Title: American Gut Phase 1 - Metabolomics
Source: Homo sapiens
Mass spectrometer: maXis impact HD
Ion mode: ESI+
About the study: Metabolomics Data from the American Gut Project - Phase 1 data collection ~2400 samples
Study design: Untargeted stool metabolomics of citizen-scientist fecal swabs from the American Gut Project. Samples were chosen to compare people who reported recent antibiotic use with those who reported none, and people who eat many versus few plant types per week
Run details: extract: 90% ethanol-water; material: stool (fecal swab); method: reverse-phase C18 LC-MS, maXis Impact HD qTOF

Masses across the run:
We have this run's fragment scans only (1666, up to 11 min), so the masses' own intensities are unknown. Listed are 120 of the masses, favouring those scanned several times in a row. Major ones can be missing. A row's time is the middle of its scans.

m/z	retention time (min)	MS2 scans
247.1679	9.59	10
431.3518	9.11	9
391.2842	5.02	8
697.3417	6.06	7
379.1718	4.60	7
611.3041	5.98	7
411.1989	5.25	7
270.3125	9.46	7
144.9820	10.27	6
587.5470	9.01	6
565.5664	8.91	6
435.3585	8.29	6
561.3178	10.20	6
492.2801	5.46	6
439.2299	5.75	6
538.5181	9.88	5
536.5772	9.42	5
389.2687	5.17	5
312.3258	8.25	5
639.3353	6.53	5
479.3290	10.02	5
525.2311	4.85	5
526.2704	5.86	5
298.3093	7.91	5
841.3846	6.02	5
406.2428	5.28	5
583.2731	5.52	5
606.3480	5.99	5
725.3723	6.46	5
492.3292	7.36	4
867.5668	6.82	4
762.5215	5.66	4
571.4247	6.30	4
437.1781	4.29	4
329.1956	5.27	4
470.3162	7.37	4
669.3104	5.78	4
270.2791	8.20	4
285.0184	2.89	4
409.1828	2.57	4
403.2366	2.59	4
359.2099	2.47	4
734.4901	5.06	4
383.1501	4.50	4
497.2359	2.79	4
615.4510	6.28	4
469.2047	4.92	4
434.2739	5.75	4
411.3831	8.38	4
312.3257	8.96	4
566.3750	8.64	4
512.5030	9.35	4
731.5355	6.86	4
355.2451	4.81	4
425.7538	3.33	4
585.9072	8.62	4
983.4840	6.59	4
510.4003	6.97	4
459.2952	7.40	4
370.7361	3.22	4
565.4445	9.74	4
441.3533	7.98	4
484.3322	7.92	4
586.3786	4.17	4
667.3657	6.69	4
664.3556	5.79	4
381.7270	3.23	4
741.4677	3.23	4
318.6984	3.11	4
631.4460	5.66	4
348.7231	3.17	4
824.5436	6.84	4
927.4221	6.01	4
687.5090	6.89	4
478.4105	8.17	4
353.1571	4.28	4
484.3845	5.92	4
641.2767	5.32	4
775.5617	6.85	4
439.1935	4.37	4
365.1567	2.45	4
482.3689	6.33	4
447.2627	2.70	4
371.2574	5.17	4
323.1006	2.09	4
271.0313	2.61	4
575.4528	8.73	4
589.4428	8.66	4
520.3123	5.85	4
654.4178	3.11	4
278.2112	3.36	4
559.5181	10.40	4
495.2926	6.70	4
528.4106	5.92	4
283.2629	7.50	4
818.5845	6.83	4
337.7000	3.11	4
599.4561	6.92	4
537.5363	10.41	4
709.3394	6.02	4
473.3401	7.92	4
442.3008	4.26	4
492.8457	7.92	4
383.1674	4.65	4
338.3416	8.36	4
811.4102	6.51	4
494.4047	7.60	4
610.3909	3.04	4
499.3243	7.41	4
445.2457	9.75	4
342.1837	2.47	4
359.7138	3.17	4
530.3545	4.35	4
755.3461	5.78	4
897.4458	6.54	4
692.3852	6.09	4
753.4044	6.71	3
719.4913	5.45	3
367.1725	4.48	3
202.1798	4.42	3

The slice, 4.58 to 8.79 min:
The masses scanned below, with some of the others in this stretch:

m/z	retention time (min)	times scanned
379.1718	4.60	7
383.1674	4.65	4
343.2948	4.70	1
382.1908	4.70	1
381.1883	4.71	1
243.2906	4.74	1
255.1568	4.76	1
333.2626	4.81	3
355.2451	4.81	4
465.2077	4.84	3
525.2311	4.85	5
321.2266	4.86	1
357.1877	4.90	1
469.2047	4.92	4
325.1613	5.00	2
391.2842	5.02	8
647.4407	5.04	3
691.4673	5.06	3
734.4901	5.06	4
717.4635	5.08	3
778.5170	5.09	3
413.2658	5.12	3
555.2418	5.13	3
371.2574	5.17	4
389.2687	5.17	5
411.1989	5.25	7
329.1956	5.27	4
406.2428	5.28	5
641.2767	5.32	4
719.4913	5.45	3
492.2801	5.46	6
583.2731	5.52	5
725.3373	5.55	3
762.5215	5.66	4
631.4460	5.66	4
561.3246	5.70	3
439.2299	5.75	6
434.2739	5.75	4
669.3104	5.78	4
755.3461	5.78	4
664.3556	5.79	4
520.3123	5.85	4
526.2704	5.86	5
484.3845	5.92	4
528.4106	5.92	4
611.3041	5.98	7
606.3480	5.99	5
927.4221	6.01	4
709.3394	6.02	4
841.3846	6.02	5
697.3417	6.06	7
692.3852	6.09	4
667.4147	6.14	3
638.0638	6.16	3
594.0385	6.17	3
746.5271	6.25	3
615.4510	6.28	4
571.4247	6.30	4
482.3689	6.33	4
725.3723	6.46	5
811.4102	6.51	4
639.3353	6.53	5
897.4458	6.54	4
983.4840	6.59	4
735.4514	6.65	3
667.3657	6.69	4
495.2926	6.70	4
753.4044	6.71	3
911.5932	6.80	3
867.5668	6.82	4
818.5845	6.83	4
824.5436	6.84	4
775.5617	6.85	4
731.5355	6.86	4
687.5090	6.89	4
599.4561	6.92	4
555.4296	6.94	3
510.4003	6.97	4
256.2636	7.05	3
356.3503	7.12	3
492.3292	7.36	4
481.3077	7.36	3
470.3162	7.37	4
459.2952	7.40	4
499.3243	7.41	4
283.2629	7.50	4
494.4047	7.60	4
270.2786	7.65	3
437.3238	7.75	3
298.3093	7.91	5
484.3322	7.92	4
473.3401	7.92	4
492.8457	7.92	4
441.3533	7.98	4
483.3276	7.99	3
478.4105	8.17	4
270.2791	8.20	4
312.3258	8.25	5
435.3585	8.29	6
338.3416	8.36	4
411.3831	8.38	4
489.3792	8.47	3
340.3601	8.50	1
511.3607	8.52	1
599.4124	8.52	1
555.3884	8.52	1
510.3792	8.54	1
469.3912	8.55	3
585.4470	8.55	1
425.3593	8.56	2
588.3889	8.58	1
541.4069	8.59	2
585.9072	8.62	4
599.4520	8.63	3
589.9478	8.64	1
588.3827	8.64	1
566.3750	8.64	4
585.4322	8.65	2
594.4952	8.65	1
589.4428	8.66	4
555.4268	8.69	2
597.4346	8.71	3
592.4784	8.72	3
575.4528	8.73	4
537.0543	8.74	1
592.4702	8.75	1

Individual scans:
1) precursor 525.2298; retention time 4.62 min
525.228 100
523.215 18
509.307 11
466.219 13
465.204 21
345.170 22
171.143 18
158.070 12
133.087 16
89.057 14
Tentative composition C24H38NaO11+. A better scan would help confirm this.

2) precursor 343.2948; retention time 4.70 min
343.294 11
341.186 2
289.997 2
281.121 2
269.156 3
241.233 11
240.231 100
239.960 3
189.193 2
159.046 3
The ion is C19H39N2O3+. Estimated probability 0.97. Class: Carboxylic acids and derivatives. A better scan would help confirm this.
Annotated peaks:
- m/z 240.231 C15H30NO+

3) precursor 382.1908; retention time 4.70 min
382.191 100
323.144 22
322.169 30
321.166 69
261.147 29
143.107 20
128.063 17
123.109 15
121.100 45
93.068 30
Tentative composition C18H30NaO7+. What was isolated is the M+1 isotope of that ion. Estimated probability 0.62.

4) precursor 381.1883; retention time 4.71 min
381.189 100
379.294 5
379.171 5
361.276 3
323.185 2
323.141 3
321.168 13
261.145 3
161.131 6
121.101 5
Tentative composition C18H30NaO7+.

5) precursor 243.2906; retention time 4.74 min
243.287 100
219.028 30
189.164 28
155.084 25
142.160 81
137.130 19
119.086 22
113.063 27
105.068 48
No annotation.

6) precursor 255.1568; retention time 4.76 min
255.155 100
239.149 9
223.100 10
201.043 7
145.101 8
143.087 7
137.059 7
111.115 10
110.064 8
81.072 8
Tentative composition C12H24NaO4+. A better scan would help confirm this.

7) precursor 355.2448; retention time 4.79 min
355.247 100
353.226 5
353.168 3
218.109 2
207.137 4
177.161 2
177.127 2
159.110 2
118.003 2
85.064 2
Tentative composition C18H36NaO5+. Another ion of the same compound would help confirm this.

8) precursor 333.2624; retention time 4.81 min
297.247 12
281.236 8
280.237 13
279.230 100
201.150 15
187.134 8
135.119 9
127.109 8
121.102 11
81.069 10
Tentative composition C18H37O5+. Estimated probability 0.60.
Annotated peaks:
- m/z 279.230 C18H31O2+
- m/z 81.069 C6H9+
Ranked candidates for C18H36O5 [M+H]+:
- Isophloionolic acid, O=C(O)CCCCCCCC(O)C(O)CCCCCCCCO: 0.14
- 9,10,12-trihydroxyoctadecanoic acid, CCCCCCC(O)CC(O)C(O)CCCCCCCC(=O)O: 0.06
- 9,10,13-trihydroxystearic acid, CCCCCC(O)CCC(O)C(O)CCCCCCCC(=O)O: 0.03
- other: 0.77

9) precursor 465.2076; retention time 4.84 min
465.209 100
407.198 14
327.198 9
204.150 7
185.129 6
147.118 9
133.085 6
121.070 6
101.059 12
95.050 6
Tentative composition C22H34NaO9+. A better scan would help confirm this.

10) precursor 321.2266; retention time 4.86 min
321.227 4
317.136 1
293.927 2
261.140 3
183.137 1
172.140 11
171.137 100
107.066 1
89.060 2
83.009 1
[M+H]+ of C16H32O6, probably 2-[2-[2-(2-hydroxyethoxy)ethoxy]ethoxy]ethyl octanoate, CCCCCCCC(=O)OCCOCCOCCOCCO. Estimated probability 0.81. Class: Fatty Acyls.
Annotated peaks:
- m/z 321.227 precursor
- m/z 171.137 C10H19O2+ (*CCOC(=O)CCCCCCC)
Ranked candidates for C16H32O6 [M+H]+:
- 2-[2-[2-(2-hydroxyethoxy)ethoxy]ethoxy]ethyl octanoate, CCCCCCCC(=O)OCCOCCOCCOCCO: 0.81
- other: 0.19

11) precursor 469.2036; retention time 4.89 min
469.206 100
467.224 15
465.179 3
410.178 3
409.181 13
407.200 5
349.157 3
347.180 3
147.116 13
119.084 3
Tentative composition C21H34NaO10+. A better scan would help confirm this.

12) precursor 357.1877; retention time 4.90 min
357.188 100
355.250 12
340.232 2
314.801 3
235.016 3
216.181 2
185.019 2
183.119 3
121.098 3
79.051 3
Tentative composition C16H30NaO7+. Possibly formed in the source.

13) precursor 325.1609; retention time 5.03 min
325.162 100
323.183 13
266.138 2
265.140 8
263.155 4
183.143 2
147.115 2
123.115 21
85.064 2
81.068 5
Tentative composition C15H26NaO6+. A better scan would help confirm this.

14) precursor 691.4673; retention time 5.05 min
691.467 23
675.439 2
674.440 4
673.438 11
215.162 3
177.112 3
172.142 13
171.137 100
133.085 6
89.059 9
[M+NH4]+ of C32H64O14; best candidate, uncertain: CCCCCCCC(=O)OCCOCCOCCOCCOCCOCCOCCOCCOCCOCCOCCOCCO. What was isolated is the M+1 isotope of that ion. Estimated probability 0.60.

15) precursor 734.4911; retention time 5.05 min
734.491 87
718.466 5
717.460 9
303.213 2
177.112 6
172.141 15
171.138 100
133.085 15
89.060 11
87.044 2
[M+NH4]+ of C34H68O15, probably CCCCCCCC(=O)OCCOCCOCCOCCOCCOCCOCCOCCOCCOCCOCCOCCOCCO. Estimated probability 0.74. Class: Fatty Acyls.
Annotated peaks:
- m/z 734.491 precursor
- m/z 717.460 C34H69O15+
- m/z 171.138 C10H19O2+ (*CCOC(=O)CCCCCCC)
- m/z 133.085 C6H13O3+ (*CCOCCOCCO)
- m/z 89.060 C4H9O2+ (*CCOCCO)
Ranked candidates for C34H68O15 [M+NH4]+:
- CCCCCCCC(=O)OCCOCCOCCOCCOCCOCCOCCOCCOCCOCCOCCOCCOCCO: 0.74
- CCCCC(CC)C(=O)OCCOCCOCCOCCOCCOCCOCCOCCOCCOCCOCCOCCOCCO: 0.04
- other: 0.22

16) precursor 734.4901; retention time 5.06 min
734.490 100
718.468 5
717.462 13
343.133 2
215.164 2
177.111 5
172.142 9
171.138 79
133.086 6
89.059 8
[M+NH4]+ of C34H68O15, probably CCCCCCCC(=O)OCCOCCOCCOCCOCCOCCOCCOCCOCCOCCOCCOCCOCCO. Estimated probability 0.74. Class: Fatty Acyls.
Annotated peaks:
- m/z 734.490 precursor
- m/z 717.462 C34H69O15+
- m/z 171.138 C10H19O2+ (*CCOC(=O)CCCCCCC)
- m/z 133.086 C6H13O3+ (*CCOCCOCCO)
- m/z 89.059 C4H9O2+ (*CCOCCO)
Ranked candidates for C34H68O15 [M+NH4]+:
- CCCCCCCC(=O)OCCOCCOCCOCCOCCOCCOCCOCCOCCOCCOCCOCCOCCO: 0.74
- CCCCC(CC)C(=O)OCCOCCOCCOCCOCCOCCOCCOCCOCCOCCOCCOCCOCCO: 0.04
- other: 0.22

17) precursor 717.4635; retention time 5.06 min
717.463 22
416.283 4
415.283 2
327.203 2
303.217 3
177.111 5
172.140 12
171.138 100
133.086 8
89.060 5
Elutes with scan 15, and together they fit one molecule, C34H68O15, as [M+NH4]+ there and [M+H]+ here. [M+H]+ of C34H68O15, probably CCCCCCCC(=O)OCCOCCOCCOCCOCCOCCOCCOCCOCCOCCOCCOCCOCCO. Estimated probability 0.74. Class: Fatty Acyls.
Annotated peaks:
- m/z 717.463 precursor
- m/z 171.138 C10H19O2+ (*CCOC(=O)CCCCCCC)
- m/z 133.086 C6H13O3+ (*CCOCCOCCO)
- m/z 89.060 C4H9O2+ (*CCOCCO)
Ranked candidates for C34H68O15 [M+H]+:
- CCCCCCCC(=O)OCCOCCOCCOCCOCCOCCOCCOCCOCCOCCOCCOCCOCCO: 0.74
- other: 0.26

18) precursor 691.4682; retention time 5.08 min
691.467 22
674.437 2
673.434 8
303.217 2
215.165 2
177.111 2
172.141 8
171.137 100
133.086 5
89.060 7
[M+NH4]+ of C32H64O14; best candidate, uncertain: CCCCCCCC(=O)OCCOCCOCCOCCOCCOCCOCCOCCOCCOCCOCCOCCO. What was isolated is the M+1 isotope of that ion. Estimated probability 0.52.

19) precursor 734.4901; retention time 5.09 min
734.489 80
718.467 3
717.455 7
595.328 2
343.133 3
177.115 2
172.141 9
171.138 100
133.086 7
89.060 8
[M+NH4]+ of C34H68O15, probably CCCCCCCC(=O)OCCOCCOCCOCCOCCOCCOCCOCCOCCOCCOCCOCCOCCO. Estimated probability 0.74. Class: Fatty Acyls.
Annotated peaks:
- m/z 734.489 precursor
- m/z 171.138 C10H19O2+ (*CCOC(=O)CCCCCCC)
- m/z 133.086 C6H13O3+ (*CCOCCOCCO)
- m/z 89.060 C4H9O2+ (*CCOCCO)
Ranked candidates for C34H68O15 [M+NH4]+:
- CCCCCCCC(=O)OCCOCCOCCOCCOCCOCCOCCOCCOCCOCCOCCOCCOCCO: 0.74
- CCCCC(CC)C(=O)OCCOCCOCCOCCOCCOCCOCCOCCOCCOCCOCCOCCOCCO: 0.04
- other: 0.22

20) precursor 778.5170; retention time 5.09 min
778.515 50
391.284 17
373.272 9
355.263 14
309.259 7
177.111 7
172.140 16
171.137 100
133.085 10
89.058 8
[M+NH4]+ of C36H72O16; best candidate, uncertain: CCCCCCCC(=O)OCCOCCOCCOCCOCCOCCOCCOCCOCCOCCOCCOCCOCCOCCO. Estimated probability 0.68. Class: Fatty Acyls.
Annotated peaks:
- m/z 778.515 precursor
- m/z 391.284 C24H39O4+
- m/z 373.272 C24H37O3+
- m/z 355.263 C24H35O2+
- m/z 309.259 C23H33+
- m/z 171.137 C10H19O2+
- m/z 133.085 C6H13O3+
Ranked candidates for C36H72O16 [M+NH4]+:
- CCCCCCCC(=O)OCCOCCOCCOCCOCCOCCOCCOCCOCCOCCOCCOCCOCCOCCO: 0.68
- CCCCC(CC)C(=O)OCCOCCOCCOCCOCCOCCOCCOCCOCCOCCOCCOCCOCCOCCO: 0.04
- other: 0.28

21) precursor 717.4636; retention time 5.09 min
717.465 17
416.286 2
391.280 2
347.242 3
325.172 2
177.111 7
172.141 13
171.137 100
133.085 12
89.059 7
Elutes with scan 15, and the two masses fit one molecule, C34H68O15, as [M+NH4]+ there and [M+H]+ here. [M+H]+ of C34H68O15, probably CCCCCCCC(=O)OCCOCCOCCOCCOCCOCCOCCOCCOCCOCCOCCOCCOCCO. Estimated probability 0.72. Class: Fatty Acyls.
Annotated peaks:
- m/z 717.465 precursor
- m/z 171.137 C10H19O2+ (*CCOC(=O)CCCCCCC)
- m/z 133.085 C6H13O3+ (*CCOCCOCCO)
- m/z 89.059 C4H9O2+ (*CCOCCO)
Ranked candidates for C34H68O15 [M+H]+:
- CCCCCCCC(=O)OCCOCCOCCOCCOCCOCCOCCOCCOCCOCCOCCOCCOCCO: 0.72
- other: 0.28

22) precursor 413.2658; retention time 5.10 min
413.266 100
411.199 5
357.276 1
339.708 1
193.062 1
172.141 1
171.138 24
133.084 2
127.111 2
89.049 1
Tentative composition C24H38NaO4+. Estimated probability 0.69.
Annotated peaks:
- m/z 413.266 precursor
- m/z 357.276 C22H38NaO2+
- m/z 171.138 C10H19O2+
- m/z 127.111 C8H15O+
Ranked candidates for C24H38O4 [M+Na]+:
- Diisooctyl phthalate, CC(C)CCCCCOC(=O)c1ccccc1C(=O)OCCCCCC(C)C: 0.07
- Dioctyl Phthalate, CCCCCCCCOC(=O)c1ccccc1C(=O)OCCCCCCCC: 0.04
- other: 0.89

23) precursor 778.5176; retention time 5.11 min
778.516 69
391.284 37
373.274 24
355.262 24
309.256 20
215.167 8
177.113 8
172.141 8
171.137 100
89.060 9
[M+NH4]+ of C36H72O16; best candidate, uncertain: CCCCCCCC(=O)OCCOCCOCCOCCOCCOCCOCCOCCOCCOCCOCCOCCOCCOCCO. Estimated probability 0.68. Class: Fatty Acyls.
Annotated peaks:
- m/z 778.516 precursor
- m/z 391.284 C24H39O4+
- m/z 373.274 C24H37O3+
- m/z 355.262 C24H35O2+
- m/z 309.256 C23H33+
- m/z 171.137 C10H19O2+
- m/z 89.060 C4H9O2+
Ranked candidates for C36H72O16 [M+NH4]+:
- CCCCCCCC(=O)OCCOCCOCCOCCOCCOCCOCCOCCOCCOCCOCCOCCOCCOCCO: 0.68
- CCCCC(CC)C(=O)OCCOCCOCCOCCOCCOCCOCCOCCOCCOCCOCCOCCOCCOCCO: 0.04
- other: 0.28

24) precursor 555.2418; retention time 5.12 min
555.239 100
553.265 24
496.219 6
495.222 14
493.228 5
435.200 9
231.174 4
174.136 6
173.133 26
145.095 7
Tentative composition C25H40NaO12+. A better scan would help confirm this. Estimated probability 0.76.
Annotated peaks:
- m/z 555.239 precursor
- m/z 493.228 C22H37O12+
- m/z 231.174 C16H23O+
- m/z 173.133 C13H17+

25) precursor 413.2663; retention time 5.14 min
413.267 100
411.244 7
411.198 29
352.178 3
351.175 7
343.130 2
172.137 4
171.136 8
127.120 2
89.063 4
Tentative composition C24H38NaO4+. A better scan would help confirm this.

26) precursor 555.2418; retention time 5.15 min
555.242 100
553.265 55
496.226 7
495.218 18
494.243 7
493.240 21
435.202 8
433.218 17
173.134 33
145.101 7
Tentative composition C25H40NaO12+. A better scan would help confirm this.

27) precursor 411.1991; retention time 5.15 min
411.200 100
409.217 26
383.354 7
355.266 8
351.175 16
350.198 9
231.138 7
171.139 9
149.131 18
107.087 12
The ion is C19H32NaO8+. A better scan would help confirm this.

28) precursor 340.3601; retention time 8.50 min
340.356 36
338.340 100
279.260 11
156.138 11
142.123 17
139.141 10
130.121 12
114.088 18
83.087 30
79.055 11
Unassigned.

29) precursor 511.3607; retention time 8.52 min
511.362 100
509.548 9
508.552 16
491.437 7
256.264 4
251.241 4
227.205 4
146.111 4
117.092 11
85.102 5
Tentative composition C27H52NaO7+. Another ion of the same compound would help confirm this.

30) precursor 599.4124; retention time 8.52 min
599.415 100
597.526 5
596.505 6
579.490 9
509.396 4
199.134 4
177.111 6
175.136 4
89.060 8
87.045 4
Tentative composition C33H59O9+. A better scan would help confirm this.

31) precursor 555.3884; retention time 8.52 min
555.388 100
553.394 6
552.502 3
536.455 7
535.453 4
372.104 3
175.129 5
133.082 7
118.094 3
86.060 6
Low-mass fragments fit 86.060 C4H8NO+.

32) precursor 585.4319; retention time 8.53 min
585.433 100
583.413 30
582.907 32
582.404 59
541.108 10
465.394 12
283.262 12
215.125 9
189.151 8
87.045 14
Tentative composition C31H62NaO8+. A better scan would help confirm this.

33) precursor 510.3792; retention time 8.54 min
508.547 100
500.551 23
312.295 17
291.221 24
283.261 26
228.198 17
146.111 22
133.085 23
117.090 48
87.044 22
Low-mass fragments fit 87.044 C4H7O2+.

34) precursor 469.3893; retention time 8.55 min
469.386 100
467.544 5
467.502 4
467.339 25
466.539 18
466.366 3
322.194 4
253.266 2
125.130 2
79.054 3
Low-mass fragments fit 79.054 C6H7+.

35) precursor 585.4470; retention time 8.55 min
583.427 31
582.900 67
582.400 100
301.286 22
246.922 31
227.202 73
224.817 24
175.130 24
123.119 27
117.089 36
No confident match or formula.

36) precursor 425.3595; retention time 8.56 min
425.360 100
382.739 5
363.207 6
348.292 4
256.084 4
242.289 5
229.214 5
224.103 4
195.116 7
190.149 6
Tentative composition C26H49O4+. A better scan would help confirm this.

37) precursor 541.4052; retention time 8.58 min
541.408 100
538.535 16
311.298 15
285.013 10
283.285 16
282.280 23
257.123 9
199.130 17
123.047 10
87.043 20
Low-mass fragments fit 87.043 C4H7O2+.

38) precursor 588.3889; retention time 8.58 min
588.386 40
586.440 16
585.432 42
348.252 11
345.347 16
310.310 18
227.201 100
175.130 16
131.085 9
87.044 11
Tentative composition C34H54NO7+. A better scan would help confirm this. Estimated probability 0.84.
Annotated peaks:
- m/z 588.386 precursor
- m/z 348.252 C21H34NO3+
- m/z 310.310 C20H40NO+
- m/z 227.201 C14H27O2+
- m/z 131.085 C10H11+
- m/z 87.044 C4H7O2+
Ranked candidates for C34H50O7 [M+NH4]+:
- carbenoxolone, CC1(C(=O)O)CCC2(C)CCC3(C)C(=CC(=O)C4C5(C)CCC(OC(=O)CCC(=O)O)C(C)(C)C5CCC43C)C2C1: 0.25
- other: 0.75

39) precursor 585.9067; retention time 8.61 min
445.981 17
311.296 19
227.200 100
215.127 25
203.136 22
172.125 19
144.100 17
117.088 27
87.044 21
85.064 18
Low-mass fragments fit 87.044 C4H7O2+.

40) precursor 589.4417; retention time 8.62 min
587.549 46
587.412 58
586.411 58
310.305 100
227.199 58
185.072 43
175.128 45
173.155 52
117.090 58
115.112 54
Low-mass fragments fit 115.112 C7H15O+.

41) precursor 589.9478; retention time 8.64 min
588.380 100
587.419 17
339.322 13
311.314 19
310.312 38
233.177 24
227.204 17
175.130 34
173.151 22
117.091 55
Low-mass fragments fit 117.091 C6H13O2+.

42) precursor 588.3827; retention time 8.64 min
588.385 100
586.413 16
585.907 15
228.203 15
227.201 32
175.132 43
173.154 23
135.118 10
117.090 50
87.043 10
Low-mass fragments fit 173.154 C10H21O2+, 87.043 C4H7O2+.

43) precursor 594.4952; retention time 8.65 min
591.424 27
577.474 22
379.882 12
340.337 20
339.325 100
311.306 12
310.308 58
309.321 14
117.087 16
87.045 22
Tentative composition C32H68NO8+. A better scan would help confirm this.

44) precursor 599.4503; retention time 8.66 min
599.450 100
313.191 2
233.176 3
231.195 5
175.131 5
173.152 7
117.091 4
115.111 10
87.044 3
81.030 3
Tentative composition C32H64NaO8+. Another ion of the same compound would help confirm this.

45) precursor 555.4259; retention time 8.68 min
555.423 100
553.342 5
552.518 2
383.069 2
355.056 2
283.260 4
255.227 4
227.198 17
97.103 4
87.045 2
Tentative composition C30H60NaO7+. A better scan would help confirm this.

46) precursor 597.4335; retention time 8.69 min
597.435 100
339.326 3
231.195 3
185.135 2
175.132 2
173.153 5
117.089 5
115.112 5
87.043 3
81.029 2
Tentative composition C32H62NaO8+. Another ion of the same compound would help confirm this.

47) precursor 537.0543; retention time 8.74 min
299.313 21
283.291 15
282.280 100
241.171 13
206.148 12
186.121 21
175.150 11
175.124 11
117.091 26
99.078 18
Low-mass fragments fit 117.091 C6H13O2+.

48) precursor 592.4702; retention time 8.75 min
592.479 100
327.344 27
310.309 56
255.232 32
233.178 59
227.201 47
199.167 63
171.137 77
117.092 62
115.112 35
Low-mass fragments fit 115.112 C7H15O+.

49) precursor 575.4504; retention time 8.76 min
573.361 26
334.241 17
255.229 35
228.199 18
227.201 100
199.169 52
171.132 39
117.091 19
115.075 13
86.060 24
Tentative composition C32H63O8+. A better scan would help confirm this.

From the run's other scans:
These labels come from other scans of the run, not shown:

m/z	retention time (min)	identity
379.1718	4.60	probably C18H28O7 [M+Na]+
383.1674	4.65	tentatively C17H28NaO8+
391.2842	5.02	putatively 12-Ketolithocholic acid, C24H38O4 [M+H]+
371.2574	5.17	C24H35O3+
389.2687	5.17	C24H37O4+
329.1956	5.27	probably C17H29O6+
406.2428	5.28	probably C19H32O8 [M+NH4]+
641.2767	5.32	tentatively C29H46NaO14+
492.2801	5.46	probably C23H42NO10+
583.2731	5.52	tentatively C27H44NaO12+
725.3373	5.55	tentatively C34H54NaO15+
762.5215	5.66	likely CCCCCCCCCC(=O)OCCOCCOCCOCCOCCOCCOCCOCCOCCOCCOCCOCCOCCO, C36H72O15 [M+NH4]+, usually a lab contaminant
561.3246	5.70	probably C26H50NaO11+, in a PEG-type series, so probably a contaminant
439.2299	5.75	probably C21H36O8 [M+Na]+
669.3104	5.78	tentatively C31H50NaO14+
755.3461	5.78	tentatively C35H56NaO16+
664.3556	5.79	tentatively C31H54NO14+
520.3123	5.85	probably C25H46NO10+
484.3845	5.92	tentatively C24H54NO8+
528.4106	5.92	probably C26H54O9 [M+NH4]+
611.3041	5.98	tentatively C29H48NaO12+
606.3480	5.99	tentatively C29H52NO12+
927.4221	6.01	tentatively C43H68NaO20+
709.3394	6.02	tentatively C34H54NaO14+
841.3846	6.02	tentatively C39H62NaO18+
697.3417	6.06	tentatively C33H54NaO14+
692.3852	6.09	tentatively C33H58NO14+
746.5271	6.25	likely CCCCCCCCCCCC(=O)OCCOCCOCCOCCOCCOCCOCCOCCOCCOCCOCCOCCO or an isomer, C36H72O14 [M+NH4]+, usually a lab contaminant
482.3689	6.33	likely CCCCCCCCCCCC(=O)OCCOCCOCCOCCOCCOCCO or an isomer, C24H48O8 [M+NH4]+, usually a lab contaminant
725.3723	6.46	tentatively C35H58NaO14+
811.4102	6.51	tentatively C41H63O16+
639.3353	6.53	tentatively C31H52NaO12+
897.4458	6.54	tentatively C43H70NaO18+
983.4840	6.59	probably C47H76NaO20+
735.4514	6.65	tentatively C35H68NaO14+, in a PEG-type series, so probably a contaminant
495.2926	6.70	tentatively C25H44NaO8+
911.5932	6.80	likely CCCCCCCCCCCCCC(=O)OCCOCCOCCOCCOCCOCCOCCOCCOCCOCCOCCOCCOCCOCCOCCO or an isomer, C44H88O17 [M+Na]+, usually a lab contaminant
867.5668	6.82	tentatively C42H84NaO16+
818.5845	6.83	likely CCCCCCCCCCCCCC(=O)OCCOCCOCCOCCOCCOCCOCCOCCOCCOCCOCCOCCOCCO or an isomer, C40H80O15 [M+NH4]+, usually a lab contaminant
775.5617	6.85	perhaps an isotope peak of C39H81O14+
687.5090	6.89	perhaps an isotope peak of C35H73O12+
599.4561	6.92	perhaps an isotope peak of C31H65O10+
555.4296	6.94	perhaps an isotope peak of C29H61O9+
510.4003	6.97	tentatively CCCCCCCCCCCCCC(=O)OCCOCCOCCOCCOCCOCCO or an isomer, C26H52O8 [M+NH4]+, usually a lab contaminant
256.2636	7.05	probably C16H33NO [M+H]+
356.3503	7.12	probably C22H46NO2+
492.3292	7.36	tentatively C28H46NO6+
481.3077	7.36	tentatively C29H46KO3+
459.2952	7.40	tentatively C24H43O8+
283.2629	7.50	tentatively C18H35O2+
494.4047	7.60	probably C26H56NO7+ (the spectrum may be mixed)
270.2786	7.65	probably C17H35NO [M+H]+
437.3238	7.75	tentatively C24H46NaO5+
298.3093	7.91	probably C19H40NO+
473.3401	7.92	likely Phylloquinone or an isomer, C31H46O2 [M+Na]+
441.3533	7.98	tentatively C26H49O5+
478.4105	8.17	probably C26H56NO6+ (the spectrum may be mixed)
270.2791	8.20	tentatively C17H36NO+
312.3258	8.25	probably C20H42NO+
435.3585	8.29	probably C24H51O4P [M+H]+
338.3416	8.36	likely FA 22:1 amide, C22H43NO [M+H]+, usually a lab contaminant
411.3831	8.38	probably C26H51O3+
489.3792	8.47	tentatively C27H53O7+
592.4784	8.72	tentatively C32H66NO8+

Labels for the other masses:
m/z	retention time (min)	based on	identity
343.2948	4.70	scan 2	probably C19H39N2O3+
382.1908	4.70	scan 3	perhaps an isotope peak of C18H30NaO7+
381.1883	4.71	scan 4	tentatively C18H30NaO7+
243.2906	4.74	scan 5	unknown
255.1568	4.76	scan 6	tentatively C12H24NaO4+
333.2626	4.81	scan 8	tentatively C18H37O5+
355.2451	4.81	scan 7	tentatively C18H36NaO5+
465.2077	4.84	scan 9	tentatively C22H34NaO9+
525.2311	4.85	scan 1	tentatively C24H38NaO11+
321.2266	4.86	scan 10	likely 2-[2-[2-(2-hydroxyethoxy)ethoxy]ethoxy]ethyl octanoate, C16H32O6 [M+H]+, usually a lab contaminant
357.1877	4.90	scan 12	tentatively C16H30NaO7+
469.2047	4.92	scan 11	tentatively C21H34NaO10+
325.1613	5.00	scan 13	tentatively C15H26NaO6+
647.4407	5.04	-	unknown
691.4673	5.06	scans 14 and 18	perhaps an isotope peak of C32H68NO14+
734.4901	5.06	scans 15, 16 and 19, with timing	probably [M+NH4]+ of the molecule that gives 717.4635 (C34H68O15), usually a lab contaminant
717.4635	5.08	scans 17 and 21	likely CCCCCCCC(=O)OCCOCCOCCOCCOCCOCCOCCOCCOCCOCCOCCOCCOCCO, C34H68O15 [M+H]+, usually a lab contaminant
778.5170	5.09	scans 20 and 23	tentatively CCCCCCCC(=O)OCCOCCOCCOCCOCCOCCOCCOCCOCCOCCOCCOCCOCCOCCO, C36H72O16 [M+NH4]+, usually a lab contaminant
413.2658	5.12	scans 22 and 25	tentatively C24H38NaO4+
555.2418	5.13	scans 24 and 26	tentatively C25H40NaO12+
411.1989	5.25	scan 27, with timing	probably [M+Na]+ of the molecule that gives 406.2428 (C19H32O8)
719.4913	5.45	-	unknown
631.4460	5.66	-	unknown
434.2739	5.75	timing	probably [M+NH4]+ of the molecule that gives 439.2299 (C21H36O8)
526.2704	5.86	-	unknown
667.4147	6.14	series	likely a PEG-type polymer or detergent, one of a series with steps of C2H4O
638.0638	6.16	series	likely a PEG-type polymer or detergent, one of a series with steps of C2H4O
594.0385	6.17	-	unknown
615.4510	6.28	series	likely a PEG-type polymer or detergent, one of a series with steps of C2H4O
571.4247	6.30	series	likely a PEG-type polymer or detergent, one of a series with steps of C2H4O
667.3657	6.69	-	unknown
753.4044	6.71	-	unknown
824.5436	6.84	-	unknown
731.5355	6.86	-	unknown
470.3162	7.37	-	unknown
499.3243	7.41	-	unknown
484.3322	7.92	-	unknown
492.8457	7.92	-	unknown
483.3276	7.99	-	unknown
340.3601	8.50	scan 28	unknown
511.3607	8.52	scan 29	tentatively C27H52NaO7+
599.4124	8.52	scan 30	tentatively C33H59O9+
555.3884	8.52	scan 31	unknown
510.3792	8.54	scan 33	unknown
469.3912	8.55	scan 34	unknown
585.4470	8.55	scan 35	unknown
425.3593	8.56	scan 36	tentatively C26H49O4+
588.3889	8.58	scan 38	tentatively C34H54NO7+
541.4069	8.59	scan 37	unknown
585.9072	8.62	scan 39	unknown
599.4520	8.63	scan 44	tentatively C32H64NaO8+
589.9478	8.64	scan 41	unknown
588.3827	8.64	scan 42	unknown
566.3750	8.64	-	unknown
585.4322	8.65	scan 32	tentatively C31H62NaO8+
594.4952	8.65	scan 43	tentatively C32H68NO8+
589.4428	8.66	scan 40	unknown
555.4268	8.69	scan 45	tentatively C30H60NaO7+
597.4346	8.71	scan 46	tentatively C32H62NaO8+
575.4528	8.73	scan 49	tentatively C32H63O8+
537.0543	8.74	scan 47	unknown
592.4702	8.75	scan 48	unknown

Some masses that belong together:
- At 5.08 min, 2 masses probably come from one molecule, likely CCCCCCCC(=O)OCCOCCOCCOCCOCCOCCOCCOCCOCCOCCOCCOCCOCCO (C34H68O15), usually a lab contaminant: 717.4635 [M+H]+ and 734.4901 [M+NH4]+.
- At 5.28 min, 2 masses probably come from one molecule, C19H32O8: 406.2428 [M+NH4]+ and 411.1989 [M+Na]+.
- At 5.75 min, 2 masses probably come from one molecule, C21H36O8: 439.2299 [M+Na]+ and 434.2739 [M+NH4]+.